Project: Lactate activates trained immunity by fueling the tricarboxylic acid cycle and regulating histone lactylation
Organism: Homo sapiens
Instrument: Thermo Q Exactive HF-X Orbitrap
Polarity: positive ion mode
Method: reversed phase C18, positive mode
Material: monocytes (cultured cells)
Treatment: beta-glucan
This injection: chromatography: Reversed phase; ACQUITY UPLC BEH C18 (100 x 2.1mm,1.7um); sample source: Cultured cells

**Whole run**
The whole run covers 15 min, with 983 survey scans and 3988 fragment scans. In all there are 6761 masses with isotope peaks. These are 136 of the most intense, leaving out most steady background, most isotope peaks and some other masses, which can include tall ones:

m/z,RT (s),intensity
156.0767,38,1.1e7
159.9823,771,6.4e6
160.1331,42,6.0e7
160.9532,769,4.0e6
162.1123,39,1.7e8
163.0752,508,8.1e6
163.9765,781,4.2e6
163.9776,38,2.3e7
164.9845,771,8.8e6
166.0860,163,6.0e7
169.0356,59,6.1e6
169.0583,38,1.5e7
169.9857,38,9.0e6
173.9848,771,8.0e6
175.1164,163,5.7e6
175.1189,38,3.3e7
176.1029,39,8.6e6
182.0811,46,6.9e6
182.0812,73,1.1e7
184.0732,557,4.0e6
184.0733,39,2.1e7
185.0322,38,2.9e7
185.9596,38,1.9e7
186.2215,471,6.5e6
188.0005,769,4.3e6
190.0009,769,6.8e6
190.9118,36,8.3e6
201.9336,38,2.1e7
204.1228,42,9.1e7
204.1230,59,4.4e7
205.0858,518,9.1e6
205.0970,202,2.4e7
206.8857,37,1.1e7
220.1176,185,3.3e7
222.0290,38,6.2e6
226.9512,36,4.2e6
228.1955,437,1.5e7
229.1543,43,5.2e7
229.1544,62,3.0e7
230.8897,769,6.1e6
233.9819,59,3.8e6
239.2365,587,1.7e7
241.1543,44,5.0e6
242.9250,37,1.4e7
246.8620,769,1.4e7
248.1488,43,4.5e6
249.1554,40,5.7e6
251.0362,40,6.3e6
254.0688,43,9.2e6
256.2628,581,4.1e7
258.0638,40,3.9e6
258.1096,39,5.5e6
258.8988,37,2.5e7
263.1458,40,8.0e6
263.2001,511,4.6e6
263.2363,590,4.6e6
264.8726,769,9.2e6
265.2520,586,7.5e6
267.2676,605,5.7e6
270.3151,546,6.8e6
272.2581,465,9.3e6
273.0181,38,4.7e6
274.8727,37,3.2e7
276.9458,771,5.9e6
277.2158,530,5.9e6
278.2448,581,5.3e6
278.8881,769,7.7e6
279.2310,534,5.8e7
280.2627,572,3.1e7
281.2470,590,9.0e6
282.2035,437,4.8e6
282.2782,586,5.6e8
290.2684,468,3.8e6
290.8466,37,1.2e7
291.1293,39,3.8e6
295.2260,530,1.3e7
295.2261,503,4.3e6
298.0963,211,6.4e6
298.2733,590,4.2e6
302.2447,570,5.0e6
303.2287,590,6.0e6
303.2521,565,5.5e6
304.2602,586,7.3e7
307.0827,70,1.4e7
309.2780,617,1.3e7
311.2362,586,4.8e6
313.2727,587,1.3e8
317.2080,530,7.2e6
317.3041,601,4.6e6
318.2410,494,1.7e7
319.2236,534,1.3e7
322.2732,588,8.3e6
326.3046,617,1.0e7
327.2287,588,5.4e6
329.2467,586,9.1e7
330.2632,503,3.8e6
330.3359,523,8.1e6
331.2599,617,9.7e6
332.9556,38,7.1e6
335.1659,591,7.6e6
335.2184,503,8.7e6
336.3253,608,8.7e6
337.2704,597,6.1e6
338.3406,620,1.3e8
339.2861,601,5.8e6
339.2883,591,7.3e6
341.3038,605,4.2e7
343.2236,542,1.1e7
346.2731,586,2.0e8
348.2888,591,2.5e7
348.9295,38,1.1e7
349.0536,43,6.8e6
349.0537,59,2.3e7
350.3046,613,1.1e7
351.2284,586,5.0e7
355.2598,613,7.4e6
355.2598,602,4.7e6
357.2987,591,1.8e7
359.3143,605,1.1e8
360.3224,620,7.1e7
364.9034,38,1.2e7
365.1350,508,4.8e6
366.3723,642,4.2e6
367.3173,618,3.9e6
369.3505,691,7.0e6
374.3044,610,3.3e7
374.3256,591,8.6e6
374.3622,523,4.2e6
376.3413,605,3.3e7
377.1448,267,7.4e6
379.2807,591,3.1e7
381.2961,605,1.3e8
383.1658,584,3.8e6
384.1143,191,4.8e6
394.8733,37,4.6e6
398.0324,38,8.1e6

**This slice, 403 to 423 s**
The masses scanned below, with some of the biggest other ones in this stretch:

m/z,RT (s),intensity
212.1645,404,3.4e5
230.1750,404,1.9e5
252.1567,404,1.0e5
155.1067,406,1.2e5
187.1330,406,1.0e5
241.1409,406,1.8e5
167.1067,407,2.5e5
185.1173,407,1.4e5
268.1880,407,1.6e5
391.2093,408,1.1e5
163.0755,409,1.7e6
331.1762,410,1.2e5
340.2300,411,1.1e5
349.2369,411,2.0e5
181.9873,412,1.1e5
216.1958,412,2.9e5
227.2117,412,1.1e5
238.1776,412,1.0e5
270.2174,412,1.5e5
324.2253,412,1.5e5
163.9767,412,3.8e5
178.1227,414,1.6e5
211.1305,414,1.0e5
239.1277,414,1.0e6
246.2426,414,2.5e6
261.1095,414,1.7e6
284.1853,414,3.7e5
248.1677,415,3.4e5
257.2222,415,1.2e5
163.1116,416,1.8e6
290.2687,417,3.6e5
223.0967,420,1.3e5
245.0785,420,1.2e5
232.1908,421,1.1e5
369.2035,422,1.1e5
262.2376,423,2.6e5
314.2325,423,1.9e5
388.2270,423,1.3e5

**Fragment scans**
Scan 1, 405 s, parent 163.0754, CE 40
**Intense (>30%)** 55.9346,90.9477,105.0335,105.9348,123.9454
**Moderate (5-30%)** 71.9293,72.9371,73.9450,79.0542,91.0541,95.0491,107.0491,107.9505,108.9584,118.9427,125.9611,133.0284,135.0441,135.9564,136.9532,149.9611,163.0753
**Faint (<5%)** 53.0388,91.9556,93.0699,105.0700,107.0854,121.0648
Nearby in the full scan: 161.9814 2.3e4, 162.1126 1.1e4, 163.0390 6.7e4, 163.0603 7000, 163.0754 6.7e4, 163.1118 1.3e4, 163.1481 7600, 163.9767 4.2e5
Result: Tentative composition C10H11O2+. Possibly formed in the source. Much of the strong signal is not assigned to this ion. The spectrum may be mixed.

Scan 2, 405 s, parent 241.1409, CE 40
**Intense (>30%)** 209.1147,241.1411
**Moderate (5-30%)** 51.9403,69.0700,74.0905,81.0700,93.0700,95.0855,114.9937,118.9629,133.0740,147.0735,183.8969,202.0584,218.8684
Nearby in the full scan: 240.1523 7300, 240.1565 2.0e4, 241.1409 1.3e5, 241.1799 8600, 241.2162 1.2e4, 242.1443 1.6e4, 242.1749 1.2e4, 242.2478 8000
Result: Tentative composition C11H22NaO4+.
Annotated peaks: 69.0700 = C5H9+ | 81.0700 = C6H9+ | 93.0700 = C7H9+ | 95.0855 = C7H11+ | 209.1147 = C10H18NaO3+ (CH4O lost) | 241.1411 = C11H22NaO4+ precursor

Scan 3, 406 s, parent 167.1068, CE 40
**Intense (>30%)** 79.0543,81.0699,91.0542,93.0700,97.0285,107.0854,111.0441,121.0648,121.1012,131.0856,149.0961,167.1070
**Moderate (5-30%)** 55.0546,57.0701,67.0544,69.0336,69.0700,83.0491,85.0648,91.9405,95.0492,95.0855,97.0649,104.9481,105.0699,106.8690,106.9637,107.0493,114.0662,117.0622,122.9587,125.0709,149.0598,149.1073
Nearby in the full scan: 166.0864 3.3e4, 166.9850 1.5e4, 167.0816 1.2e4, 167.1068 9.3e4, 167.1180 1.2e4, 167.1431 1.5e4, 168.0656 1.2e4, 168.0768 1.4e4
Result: Ion formula C10H15O2+; adduct and structure open.
Annotated peaks: 55.0546 = C4H7+ | 57.0701 = C4H9+ | 67.0544 = C5H7+ | 69.0336 = C4H5O+ (C6H10O lost) | 69.0700 = C5H9+ (C5H6O2 lost) | 79.0543 = C6H7+ (C4H8O2 lost) | 81.0699 = C6H9+ (C4H6O2 lost) | 83.0491 = C5H7O+ (C5H8O lost) | 85.0648 = C5H9O+ (C5H6O lost) | 91.0542 = C7H7+ (C3H8O2 lost) | 93.0700 = C7H9+ (C3H6O2 lost) | 95.0492 = C6H7O+ (C4H8O lost) | 95.0855 = C7H11+ (C3H4O2 lost) | 97.0285 = C5H5O2+ (C5H10 lost) | 97.0649 = C6H9O+ (C4H6O lost) | 105.0699 = C8H9+ (C2H6O2 lost) | 107.0493 = C7H7O+ (C3H8O lost) | 107.0854 = C8H11+ (C2H4O2 lost) | 111.0441 = C6H7O2+ (C4H8 lost) | 121.0648 = C8H9O+ (C2H6O lost) | 121.1012 = C9H13+ (CH2O2 lost) | 131.0856 = C10H11+ (2 H2O lost) | 149.0961 = C10H13O+ (H2O lost) | 167.1070 = C10H15O2+ precursor

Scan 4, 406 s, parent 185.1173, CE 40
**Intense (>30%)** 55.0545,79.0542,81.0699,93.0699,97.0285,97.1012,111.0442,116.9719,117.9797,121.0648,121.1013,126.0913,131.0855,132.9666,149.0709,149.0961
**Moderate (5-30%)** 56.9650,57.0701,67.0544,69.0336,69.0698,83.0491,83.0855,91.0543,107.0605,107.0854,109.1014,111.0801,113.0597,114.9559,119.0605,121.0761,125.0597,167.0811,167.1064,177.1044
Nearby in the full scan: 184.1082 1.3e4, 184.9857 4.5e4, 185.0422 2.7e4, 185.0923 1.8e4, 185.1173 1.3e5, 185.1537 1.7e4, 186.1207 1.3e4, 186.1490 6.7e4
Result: Ion formula C10H17O3+; adduct and structure open. The spectrum may be mixed.
Annotated peaks: 55.0545 = C4H7+ | 57.0701 = C4H9+ | 67.0544 = C5H7+ | 69.0336 = C4H5O+ | 69.0698 = C5H9+ | 79.0542 = C6H7+ | 81.0699 = C6H9+ | 83.0491 = C5H7O+ | 83.0855 = C6H11+ | 91.0543 = C7H7+ | 93.0699 = C7H9+ (C3H8O3 lost) | 97.0285 = C5H5O2+ (C5H12O lost) | 97.1012 = C7H13+ (C3H4O3 lost) | 107.0854 = C8H11+ (C2H6O3 lost) | 109.1014 = C8H13+ (C2H4O3 lost) | 111.0442 = C6H7O2+ (C4H10O lost) | 111.0801 = C7H11O+ (C3H6O2 lost) | 113.0597 = C6H9O2+ (C4H8O lost) | 121.0648 = C8H9O+ | 121.1013 = C9H13+ (CH2O2 + H2O lost) | 125.0597 = C7H9O2+ (C3H8O lost) | 131.0855 = C10H11+ (3 H2O lost) | 149.0961 = C10H13O+ (2 H2O lost) | 167.1064 = C10H15O2+ (H2O lost)

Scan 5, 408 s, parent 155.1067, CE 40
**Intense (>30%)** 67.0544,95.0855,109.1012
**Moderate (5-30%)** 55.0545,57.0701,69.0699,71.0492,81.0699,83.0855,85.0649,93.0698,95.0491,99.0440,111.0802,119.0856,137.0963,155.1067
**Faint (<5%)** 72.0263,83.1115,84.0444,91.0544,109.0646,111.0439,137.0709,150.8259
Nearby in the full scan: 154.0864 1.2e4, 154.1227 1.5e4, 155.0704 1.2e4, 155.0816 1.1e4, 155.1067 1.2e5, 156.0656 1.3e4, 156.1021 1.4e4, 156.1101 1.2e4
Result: Ion C9H15O2+, likely [M+H]+ of C9H14O2; structure open.
Annotated peaks: 55.0545 = C4H7+ | 57.0701 = C4H9+ (C5H6O2 lost) | 67.0544 = C5H7+ (C4H8O2 lost) | 69.0699 = C5H9+ (C4H6O2 lost) | 71.0492 = C4H7O+ (C5H8O lost) | 81.0699 = C6H9+ (C3H6O2 lost) | 83.0855 = C6H11+ (C3H4O2 lost) | 85.0649 = C5H9O+ (C4H6O lost) | 91.0544 = C7H7+ | 93.0698 = C7H9+ (C2H6O2 lost) | 95.0491 = C6H7O+ (C3H8O lost) | 95.0855 = C7H11+ (C2H4O2 lost) | 99.0440 = C5H7O2+ (C4H8 lost) | 109.0646 = C7H9O+ (C2H6O lost) | 109.1012 = C8H13+ (CH2O2 lost) | 111.0439 = C6H7O2+ (C3H8 lost) | 111.0802 = C7H11O+ (C2H4O lost) | 119.0856 = C9H11+ (2 H2O lost) | 137.0963 = C9H13O+ (H2O lost) | 155.1067 = C9H15O2+ precursor

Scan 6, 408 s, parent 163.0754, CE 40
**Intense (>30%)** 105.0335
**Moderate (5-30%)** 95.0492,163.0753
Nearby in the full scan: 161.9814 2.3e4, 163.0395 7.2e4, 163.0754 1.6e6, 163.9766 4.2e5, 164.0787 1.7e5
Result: Ion formula C10H11O2+; adduct and structure open. Possibly formed in the source.
Annotated peaks: 95.0492 = C6H7O+ (C4H4O lost) | 105.0335 = C7H5O+ (C3H6O lost) | 163.0753 = C10H11O2+ precursor

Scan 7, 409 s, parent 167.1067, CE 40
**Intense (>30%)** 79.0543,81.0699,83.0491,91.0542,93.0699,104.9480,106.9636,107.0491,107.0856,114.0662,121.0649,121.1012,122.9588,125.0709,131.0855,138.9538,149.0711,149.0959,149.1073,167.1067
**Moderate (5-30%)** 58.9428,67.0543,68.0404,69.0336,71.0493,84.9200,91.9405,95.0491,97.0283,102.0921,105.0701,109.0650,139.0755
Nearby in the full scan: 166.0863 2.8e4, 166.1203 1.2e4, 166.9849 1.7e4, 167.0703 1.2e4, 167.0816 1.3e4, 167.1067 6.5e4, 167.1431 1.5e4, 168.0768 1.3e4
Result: Ion formula C10H15O2+; adduct and structure open.
Annotated peaks: 67.0543 = C5H7+ | 69.0336 = C4H5O+ (C6H10O lost) | 71.0493 = C4H7O+ (C6H8O lost) | 79.0543 = C6H7+ (C4H8O2 lost) | 81.0699 = C6H9+ (C4H6O2 lost) | 83.0491 = C5H7O+ (C5H8O lost) | 91.0542 = C7H7+ (C3H8O2 lost) | 93.0699 = C7H9+ (C3H6O2 lost) | 95.0491 = C6H7O+ (C4H8O lost) | 97.0283 = C5H5O2+ (C5H10 lost) | 105.0701 = C8H9+ (C2H6O2 lost) | 107.0491 = C7H7O+ (C3H8O lost) | 107.0856 = C8H11+ (C2H4O2 lost) | 109.0650 = C7H9O+ (C3H6O lost) | 121.0649 = C8H9O+ (C2H6O lost) | 121.1012 = C9H13+ (CH2O2 lost) | 131.0855 = C10H11+ (2 H2O lost) | 139.0755 = C8H11O2+ (C2H4 lost) | 149.0959 = C10H13O+ (H2O lost) | 167.1067 = C10H15O2+ precursor
Ranked candidates for C10H14O2 [M+H]+: 27% Nepetalactone, CC1=COC(=O)C2C(C)CCC12 | 9% Wine lactone, CC1=CC2OC(=O)C(C)C2CC1 | 64% not listed

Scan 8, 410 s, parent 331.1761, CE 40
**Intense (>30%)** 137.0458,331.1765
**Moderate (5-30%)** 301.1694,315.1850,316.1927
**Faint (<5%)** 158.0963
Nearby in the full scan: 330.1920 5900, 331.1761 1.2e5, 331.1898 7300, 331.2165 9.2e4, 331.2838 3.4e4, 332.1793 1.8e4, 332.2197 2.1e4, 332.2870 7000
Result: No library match. Ranked ion formulas (unconfirmed): C17H23N4O3+ 0.62. The first would be C17H22N4O3 as [M+H]+. Under C17H23N4O3+: fragment formulas: 158.0963 C11H12N+, 137.0458 C5H5N4O+. The spectrum may be mixed.

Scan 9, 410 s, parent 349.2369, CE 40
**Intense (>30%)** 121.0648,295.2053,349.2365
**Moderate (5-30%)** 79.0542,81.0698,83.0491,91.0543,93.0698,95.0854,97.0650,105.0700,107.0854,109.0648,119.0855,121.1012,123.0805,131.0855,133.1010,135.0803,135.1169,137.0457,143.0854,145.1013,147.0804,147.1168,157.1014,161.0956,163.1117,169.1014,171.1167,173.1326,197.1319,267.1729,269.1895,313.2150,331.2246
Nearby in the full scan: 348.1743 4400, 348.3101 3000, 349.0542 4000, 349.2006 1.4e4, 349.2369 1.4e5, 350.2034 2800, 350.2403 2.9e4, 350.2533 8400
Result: [M+H]+ of C21H32O4; best candidate, uncertain: 20beta-dihydrocorticosterone, CC12CCC(=O)C=C1CCC1C2C(O)CC2(C)C(C(O)CO)CCC12. Class: Steroids and steroid derivatives.
Annotated peaks: 79.0542 = C6H7+ | 81.0698 = C6H9+ | 83.0491 = C5H7O+ | 91.0543 = C7H7+ | 93.0698 = C7H9+ | 95.0854 = C7H11+ | 97.0650 = C6H9O+ | 105.0700 = C8H9+ | 107.0854 = C8H11+ | 109.0648 = C7H9O+ | 119.0855 = C9H11+ | 121.0648 = C8H9O+ | 121.1012 = C9H13+ | 123.0805 = C8H11O+ | 131.0855 = C10H11+ | 133.1010 = C10H13+ | 135.0803 = C9H11O+ | 135.1169 = C10H15+ | 143.0854 = C11H11+ | 145.1013 = C11H13+ | 147.0804 = C10H11O+ | 147.1168 = C11H15+ | 157.1014 = C12H13+ | 161.0956 = C11H13O+ | 163.1117 = C11H15O+ | 169.1014 = C13H13+ | 171.1167 = C13H15+ | 173.1326 = C13H17+ | 267.1729 = C19H23O+ | 269.1895 = C19H25O+ | 295.2053 = C21H27O+ (3 H2O lost) | 313.2150 = C21H29O2+ (2 H2O lost) | 349.2365 = C21H33O4+ precursor
Ranked candidates for C21H32O4 [M+H]+: 51% 20beta-dihydrocorticosterone, CC12CCC(=O)C=C1CCC1C2C(O)CC2(C)C(C(O)CO)CCC12 | 5% CC12CCC3C(CCC4=CC(=O)CC(O)C43C)C1CCC2C(O)CO | 44% not listed

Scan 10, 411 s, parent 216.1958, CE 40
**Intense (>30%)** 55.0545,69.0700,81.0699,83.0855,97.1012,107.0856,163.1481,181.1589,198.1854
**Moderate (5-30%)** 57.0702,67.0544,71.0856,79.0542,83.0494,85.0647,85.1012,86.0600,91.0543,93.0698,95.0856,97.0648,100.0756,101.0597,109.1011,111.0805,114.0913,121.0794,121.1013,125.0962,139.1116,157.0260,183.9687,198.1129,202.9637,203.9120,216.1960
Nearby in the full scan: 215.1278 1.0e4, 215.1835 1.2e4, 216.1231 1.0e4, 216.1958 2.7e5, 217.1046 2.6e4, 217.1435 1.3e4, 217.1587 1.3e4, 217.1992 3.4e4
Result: Ion formula C12H26NO2+; adduct and structure open. Class: Fatty Acyls.
Annotated peaks: 55.0545 = C4H7+ | 57.0702 = C4H9+ | 67.0544 = C5H7+ | 69.0700 = C5H9+ | 71.0856 = C5H11+ | 79.0542 = C6H7+ | 81.0699 = C6H9+ | 83.0494 = C5H7O+ | 83.0855 = C6H11+ | 85.0647 = C5H9O+ | 85.1012 = C6H13+ | 86.0600 = C4H8NO+ | 91.0543 = C7H7+ | 93.0698 = C7H9+ | 95.0856 = C7H11+ | 97.0648 = C6H9O+ | 97.1012 = C7H13+ | 100.0756 = C5H10NO+ | 101.0597 = C5H9O2+ | 107.0856 = C8H11+ | 109.1011 = C8H13+ | 111.0805 = C7H11O+ | 114.0913 = C6H12NO+ | 121.1013 = C9H13+ | 139.1116 = C9H15O+ | 163.1481 = C12H19+ (2 H2O + NH3 lost) | 181.1589 = C12H21O+ (H2O + NH3 lost) | 198.1854 = C12H24NO+ (H2O lost) | 216.1960 = C12H26NO2+ precursor

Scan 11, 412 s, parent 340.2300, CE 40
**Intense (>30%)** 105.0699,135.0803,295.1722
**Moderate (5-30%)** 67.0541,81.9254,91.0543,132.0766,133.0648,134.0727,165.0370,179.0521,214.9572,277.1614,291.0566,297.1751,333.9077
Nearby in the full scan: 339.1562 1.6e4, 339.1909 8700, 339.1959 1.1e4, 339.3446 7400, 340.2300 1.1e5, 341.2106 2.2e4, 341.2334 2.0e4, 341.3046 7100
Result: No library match. Ranked ion formulas (unconfirmed): C19H34NO2S+ 0.88. The first would be C19H33NO2S as [M+H]+. Under C19H34NO2S+: assigned product ions: 295.1722 C17H27O2S+, 277.1614 C17H25OS+, 179.0521 C10H11OS+, 165.0370 C9H9OS+, 135.0803 C9H11O+, 133.0648 C9H9O+, 105.0699 C8H9+, 91.0543 C7H7+, 67.0541 C5H7+. Losses from the precursor: C2H7N to 295.1722.

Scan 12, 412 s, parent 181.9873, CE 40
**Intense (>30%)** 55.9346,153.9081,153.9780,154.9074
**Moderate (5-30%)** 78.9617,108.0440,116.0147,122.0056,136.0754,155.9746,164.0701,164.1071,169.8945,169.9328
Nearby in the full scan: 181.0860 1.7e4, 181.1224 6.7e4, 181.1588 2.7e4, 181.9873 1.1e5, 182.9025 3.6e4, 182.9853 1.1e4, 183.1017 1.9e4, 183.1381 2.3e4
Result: Likely inorganic or metal-containing ion.

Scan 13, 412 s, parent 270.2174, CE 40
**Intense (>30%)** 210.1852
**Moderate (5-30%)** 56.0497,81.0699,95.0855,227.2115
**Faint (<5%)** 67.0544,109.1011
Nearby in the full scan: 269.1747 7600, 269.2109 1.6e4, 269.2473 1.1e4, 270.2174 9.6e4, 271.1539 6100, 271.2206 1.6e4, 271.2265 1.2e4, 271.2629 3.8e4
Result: Ion C14H28N3O2+, likely [M+H]+ of C14H27N3O2; structure open.
Annotated peaks: 56.0497 = C3H6N+ | 67.0544 = C5H7+ | 81.0699 = C6H9+ | 95.0855 = C7H11+ | 109.1011 = C8H13+ | 210.1852 = C13H24NO+ (CH4N2O lost) | 227.2115 = C13H27N2O+ (HNCO lost)

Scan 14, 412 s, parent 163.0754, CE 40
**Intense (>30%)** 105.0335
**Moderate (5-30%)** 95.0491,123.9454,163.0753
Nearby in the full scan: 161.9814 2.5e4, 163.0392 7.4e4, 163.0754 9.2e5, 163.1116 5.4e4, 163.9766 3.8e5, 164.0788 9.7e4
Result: Ion formula C10H11O2+; adduct and structure open. Possibly formed in the source.
Annotated peaks: 95.0491 = C6H7O+ (C4H4O lost) | 105.0335 = C7H5O+ (C3H6O lost) | 163.0753 = C10H11O2+ precursor

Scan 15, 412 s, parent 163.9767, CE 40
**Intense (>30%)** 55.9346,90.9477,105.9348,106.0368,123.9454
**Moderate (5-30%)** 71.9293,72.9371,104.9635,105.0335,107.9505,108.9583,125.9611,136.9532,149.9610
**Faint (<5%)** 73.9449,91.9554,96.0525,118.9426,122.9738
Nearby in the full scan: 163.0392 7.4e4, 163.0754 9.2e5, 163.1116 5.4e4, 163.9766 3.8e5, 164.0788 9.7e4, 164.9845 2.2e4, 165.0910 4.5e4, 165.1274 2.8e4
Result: Likely inorganic or metal-containing ion.

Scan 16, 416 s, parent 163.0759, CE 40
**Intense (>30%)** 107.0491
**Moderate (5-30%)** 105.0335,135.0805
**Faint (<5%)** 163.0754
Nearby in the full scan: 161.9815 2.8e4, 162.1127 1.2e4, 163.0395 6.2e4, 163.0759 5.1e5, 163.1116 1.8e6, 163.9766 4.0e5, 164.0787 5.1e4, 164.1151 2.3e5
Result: Ion formula C10H11O2+; adduct and structure open.
Annotated peaks: 105.0335 = C7H5O+ (C3H6O lost) | 107.0491 = C7H7O+ (C3H4O lost) | 135.0805 = C9H11O+ (CO lost) | 163.0754 = C10H11O2+ precursor
Ranked candidates for C10H12O3 [M+H-H2O]+: 6% (2-hydroxyphenyl) 2-methylpropanoate, CC(C)C(=O)Oc1ccccc1O | 5% (2-hydroxyphenyl) butanoate, CCCC(=O)Oc1ccccc1O | 89% not listed

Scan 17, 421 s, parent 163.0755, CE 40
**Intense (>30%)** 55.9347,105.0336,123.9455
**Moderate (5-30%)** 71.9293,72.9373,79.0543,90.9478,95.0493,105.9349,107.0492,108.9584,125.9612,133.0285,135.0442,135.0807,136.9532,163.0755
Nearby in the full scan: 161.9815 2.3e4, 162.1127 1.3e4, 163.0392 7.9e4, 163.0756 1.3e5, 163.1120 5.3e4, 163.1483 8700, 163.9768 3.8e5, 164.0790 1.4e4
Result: Tentative composition C10H11O2+. The spectrum may be mixed.
Annotated peaks: 79.0543 = C6H7+ (C4H4O2 lost) | 95.0493 = C6H7O+ (C4H4O lost) | 105.0336 = C7H5O+ (C3H6O lost) | 107.0492 = C7H7O+ (C3H4O lost) | 133.0285 = C8H5O2+ (C2H6 lost) | 135.0442 = C8H7O2+ (C2H4 lost) | 135.0807 = C9H11O+ (CO lost) | 163.0755 = C10H11O2+ precursor
Ranked candidates for C10H10O2 [M+H]+: 38% Allyl benzoate, C=CCOC(=O)c1ccccc1 | 14% Benzoylacetone, CC(=O)CC(=O)c1ccccc1 | 7% [2-[(Z)-prop-1-enyl]phenyl] formate, CC=Cc1ccccc1OC=O | 41% not listed

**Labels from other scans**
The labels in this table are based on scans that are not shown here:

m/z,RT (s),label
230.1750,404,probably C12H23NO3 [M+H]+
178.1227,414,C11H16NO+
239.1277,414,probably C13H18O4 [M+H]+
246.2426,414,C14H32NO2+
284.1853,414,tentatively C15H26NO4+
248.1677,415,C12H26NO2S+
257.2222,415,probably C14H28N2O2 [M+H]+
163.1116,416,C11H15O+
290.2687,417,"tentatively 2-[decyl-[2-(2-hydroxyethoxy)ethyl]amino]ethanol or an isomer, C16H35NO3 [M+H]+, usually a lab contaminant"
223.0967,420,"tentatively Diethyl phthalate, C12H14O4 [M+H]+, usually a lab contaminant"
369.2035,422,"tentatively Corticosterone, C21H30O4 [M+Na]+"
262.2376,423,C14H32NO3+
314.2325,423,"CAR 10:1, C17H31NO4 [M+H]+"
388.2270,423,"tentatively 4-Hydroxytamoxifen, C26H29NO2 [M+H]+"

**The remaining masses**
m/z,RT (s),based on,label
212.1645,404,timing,probably [M+H-H2O]+ of the molecule that gives 230.1750 (C12H23NO3)
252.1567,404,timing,probably [M+Na]+ of the molecule that gives 230.1750 (C12H23NO3)
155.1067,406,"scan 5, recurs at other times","probably C9H14O2 [M+H]+ (perhaps background, or a peak's tail)"
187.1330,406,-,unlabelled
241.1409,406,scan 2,tentatively C11H22NaO4+
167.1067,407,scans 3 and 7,C10H15O2+
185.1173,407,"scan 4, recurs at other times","C10H17O3+ (the spectrum may be mixed) (perhaps background, or a peak's tail)"
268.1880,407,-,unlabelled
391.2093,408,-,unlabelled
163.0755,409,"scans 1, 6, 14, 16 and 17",tentatively C10H11O2+ (the spectrum may be mixed)
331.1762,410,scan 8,unlabelled
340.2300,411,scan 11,unlabelled
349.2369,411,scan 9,"tentatively 20beta-dihydrocorticosterone, C21H32O4 [M+H]+"
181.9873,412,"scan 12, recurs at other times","probably an inorganic or metal-containing ion (perhaps background, or a peak's tail)"
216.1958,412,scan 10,C12H26NO2+
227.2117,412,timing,probably an in-source fragment of the molecule that gives 270.2174 (C14H27N3O2)
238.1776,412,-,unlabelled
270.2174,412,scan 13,probably C14H27N3O2 [M+H]+
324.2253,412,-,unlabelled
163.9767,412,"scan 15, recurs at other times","probably an inorganic or metal-containing ion (perhaps background, or a peak's tail)"
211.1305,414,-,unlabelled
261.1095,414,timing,probably [M+Na]+ of the molecule that gives 239.1277 (C13H18O4)
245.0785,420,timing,"probably [M+Na]+ of the molecule that gives 223.0967 (tentatively Diethyl phthalate), usually a lab contaminant"
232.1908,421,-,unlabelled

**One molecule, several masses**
- At 404 s, 3 masses probably come from one molecule, C12H23NO3: 230.1750 [M+H]+, 252.1567 [M+Na]+ and 212.1645 [M+H-H2O]+.
- At 412 s, 2 masses probably come from one molecule, C14H27N3O2: 270.2174 [M+H]+ and 227.2117 fragment.
- At 414 s, 2 masses probably come from one molecule, C13H18O4: 239.1277 [M+H]+ and 261.1095 [M+Na]+.
- At 420 s, 2 masses probably come from one molecule, tentatively Diethyl phthalate (C12H14O4), usually a lab contaminant: 223.0967 [M+H]+ and 245.0785 [M+Na]+.